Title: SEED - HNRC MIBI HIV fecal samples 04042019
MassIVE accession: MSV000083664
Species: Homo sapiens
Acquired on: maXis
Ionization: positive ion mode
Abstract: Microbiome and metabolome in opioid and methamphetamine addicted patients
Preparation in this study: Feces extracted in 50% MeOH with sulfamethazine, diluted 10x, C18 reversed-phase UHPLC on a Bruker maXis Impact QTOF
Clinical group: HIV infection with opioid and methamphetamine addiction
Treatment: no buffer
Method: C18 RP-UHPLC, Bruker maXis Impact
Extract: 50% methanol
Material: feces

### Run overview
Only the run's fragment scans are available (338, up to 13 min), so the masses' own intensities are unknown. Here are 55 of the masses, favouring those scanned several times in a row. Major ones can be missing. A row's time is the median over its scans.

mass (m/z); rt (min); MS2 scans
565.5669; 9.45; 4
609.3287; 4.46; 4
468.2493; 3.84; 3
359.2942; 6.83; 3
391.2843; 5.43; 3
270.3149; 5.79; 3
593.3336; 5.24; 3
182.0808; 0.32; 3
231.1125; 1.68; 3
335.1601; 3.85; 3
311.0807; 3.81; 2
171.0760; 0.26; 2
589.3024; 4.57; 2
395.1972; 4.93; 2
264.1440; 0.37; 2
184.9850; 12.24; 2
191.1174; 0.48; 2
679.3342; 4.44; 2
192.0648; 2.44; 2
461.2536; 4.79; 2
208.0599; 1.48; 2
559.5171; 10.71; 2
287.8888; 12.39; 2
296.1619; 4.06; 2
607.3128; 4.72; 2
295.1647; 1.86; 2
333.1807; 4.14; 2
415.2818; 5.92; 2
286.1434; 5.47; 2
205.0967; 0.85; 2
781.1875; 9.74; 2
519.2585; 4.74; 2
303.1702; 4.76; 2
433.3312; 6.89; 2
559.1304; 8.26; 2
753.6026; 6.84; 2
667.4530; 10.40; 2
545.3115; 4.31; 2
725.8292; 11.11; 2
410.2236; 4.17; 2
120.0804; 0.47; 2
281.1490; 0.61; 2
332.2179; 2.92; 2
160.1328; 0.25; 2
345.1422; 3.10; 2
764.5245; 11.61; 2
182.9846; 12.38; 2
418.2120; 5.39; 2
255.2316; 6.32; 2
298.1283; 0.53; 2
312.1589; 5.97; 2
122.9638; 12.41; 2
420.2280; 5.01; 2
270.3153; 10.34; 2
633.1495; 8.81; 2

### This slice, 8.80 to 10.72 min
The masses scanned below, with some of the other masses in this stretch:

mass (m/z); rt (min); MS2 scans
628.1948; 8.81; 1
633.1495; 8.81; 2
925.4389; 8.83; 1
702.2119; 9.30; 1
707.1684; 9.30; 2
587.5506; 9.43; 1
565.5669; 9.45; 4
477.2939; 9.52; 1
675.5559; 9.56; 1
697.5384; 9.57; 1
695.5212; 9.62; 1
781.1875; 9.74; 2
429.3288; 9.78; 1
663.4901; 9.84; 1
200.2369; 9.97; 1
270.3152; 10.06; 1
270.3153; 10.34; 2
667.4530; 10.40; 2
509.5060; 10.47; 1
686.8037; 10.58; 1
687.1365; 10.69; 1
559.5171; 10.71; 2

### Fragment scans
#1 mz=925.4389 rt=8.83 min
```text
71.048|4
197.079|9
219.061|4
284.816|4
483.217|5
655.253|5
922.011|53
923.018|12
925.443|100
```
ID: Best ion formula, uncertain: C44H70NaO19+. This scan alone may not settle the call.

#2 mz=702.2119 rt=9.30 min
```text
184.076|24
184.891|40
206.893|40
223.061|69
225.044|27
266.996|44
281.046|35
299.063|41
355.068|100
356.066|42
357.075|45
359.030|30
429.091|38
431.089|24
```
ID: Reads as siloxane background ion. This scan alone may not settle the call. Estimated probability 0.93.

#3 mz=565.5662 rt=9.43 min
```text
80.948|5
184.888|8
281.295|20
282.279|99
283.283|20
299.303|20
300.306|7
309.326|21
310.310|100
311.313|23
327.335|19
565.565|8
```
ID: [M+H]+ of C36H72N2O2; probably N-[2-(hexadecanoylamino)ethyl]octadecanamide, CCCCCCCCCCCCCCCCCC(=O)NCCNC(=O)CCCCCCCCCCCCCCC or a near isomer. Estimated probability 0.73. Likely class: Fatty Acyls.
Peaks:
565.565 C36H73N2O2+ precursor
327.335 C20H43N2O+
310.310 C20H40NO+
309.326 C20H41N2+
282.279 C18H36NO+
281.295 C18H37N2+

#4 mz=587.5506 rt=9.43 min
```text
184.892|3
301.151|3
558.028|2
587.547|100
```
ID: Elutes with scan 3, and together they fit one molecule, C36H72N2O2, as [M+H]+ there and [M+Na]+ here. So this ion is probably C36H72N2NaO2+.

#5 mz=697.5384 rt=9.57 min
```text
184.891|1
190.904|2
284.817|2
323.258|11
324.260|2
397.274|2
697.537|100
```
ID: C42H74NaO6+; most likely C42H74O6 as [M+Na]+. No structure assigned. Estimated probability 0.75. Likely class: Steroids and steroid derivatives. This scan alone may not settle the call.
Peaks:
697.537 C42H74NaO6+ precursor
323.258 C20H35O3+
Candidates for C42H74O6 [M+Na]+, with the chance of each:
10% CCCCCCC(O)CCCCCCCCCCC(=O)OC1CCC2(C)C(CCC3C2CC(O)C2(C)C(C(C)CCC(=O)O)CCC32)C1 (in silico)
3% CCCCCCC(O)CCCCCCCCCCC(=O)OC1CCC2(C)C(C1)CC(O)C1C2CCC2(C)C(C(C)CCC(=O)O)CCC12 (in silico)
87% something else

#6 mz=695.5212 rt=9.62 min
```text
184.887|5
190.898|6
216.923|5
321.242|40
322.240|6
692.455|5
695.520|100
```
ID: [M+Na]+ of C42H72O6; probably CCCCCCCCC=CCCCCCCCC(=O)OC1CCC2(C)C(C1)CC(O)C1C2CC(O)C2(C)C(C(C)CCC(=O)O)CCC12 or a near isomer. Estimated probability 0.73. Likely class: Steroids and steroid derivatives. This ion alone may not settle the call.
Peaks:
695.520 C42H72NaO6+ precursor
321.242 C20H33O3+

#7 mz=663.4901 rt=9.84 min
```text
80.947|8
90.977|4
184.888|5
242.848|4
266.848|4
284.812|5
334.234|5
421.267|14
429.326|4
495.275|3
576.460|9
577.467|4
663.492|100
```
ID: Composition C36H68N2NaO7+; not identified further. This scan alone may not settle the call.

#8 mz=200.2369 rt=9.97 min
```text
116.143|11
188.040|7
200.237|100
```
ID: Composition C13H30N+; not identified further. Estimated probability 0.91. Likely class: Organonitrogen compounds.
Peaks:
200.237 C13H30N+ precursor
116.143 C7H18N+ loss of C6H12

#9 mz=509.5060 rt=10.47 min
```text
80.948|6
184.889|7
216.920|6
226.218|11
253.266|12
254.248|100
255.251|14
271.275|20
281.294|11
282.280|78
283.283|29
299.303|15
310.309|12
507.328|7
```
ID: Best ion formula, uncertain: C32H65N2O2+. This scan alone may not settle the call.

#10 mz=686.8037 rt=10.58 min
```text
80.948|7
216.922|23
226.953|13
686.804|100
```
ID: Reads as inorganic or metal-containing ion. This scan alone may not settle the call. Estimated probability 0.78.

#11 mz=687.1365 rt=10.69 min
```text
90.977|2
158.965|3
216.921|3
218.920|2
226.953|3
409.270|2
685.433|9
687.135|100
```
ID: Reads as inorganic or metal-containing ion. This scan alone may not settle the call. Estimated probability 0.78.

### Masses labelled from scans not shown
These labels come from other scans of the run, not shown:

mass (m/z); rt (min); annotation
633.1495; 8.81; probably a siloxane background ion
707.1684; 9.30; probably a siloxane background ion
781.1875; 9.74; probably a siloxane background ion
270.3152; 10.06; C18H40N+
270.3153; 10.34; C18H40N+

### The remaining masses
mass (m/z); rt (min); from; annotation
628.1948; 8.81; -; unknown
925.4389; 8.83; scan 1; tentatively C44H70NaO19+
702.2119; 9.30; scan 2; probably a siloxane background ion
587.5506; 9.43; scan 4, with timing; probably [M+Na]+ of the molecule that gives 565.5669 (likely N-[2-(hexadecanoylamino)ethyl]octadecanamide or an isomer), usually a lab contaminant
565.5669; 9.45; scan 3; likely N-[2-(hexadecanoylamino)ethyl]octadecanamide or an isomer, C36H72N2O2 [M+H]+, usually a lab contaminant
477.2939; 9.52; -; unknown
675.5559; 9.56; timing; probably [M+H]+ of the molecule that gives 697.5384 (C42H74O6)
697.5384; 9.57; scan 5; probably C42H74O6 [M+Na]+
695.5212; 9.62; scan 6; likely CCCCCCCCC=CCCCCCCCC(=O)OC1CCC2(C)C(C1)CC(O)C1C2CC(O)C2(C)C(C(C)CCC(=O)O)CCC12 or an isomer, C42H72O6 [M+Na]+
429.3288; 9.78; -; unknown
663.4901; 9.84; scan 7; probably C36H68N2NaO7+
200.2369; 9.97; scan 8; C13H30N+
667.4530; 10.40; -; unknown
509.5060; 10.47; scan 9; tentatively C32H65N2O2+
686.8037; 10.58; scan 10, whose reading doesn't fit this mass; unknown
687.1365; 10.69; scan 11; probably an inorganic or metal-containing ion
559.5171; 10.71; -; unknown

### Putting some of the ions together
- At 9.45 min, 2 masses probably come from one molecule, likely N-[2-(hexadecanoylamino)ethyl]octadecanamide or an isomer (C36H72N2O2), usually a lab contaminant: 565.5669 [M+H]+ and 587.5506 [M+Na]+.
- At 9.57 min, 2 masses probably come from one molecule, C42H74O6: 697.5384 [M+Na]+ and 675.5559 [M+H]+.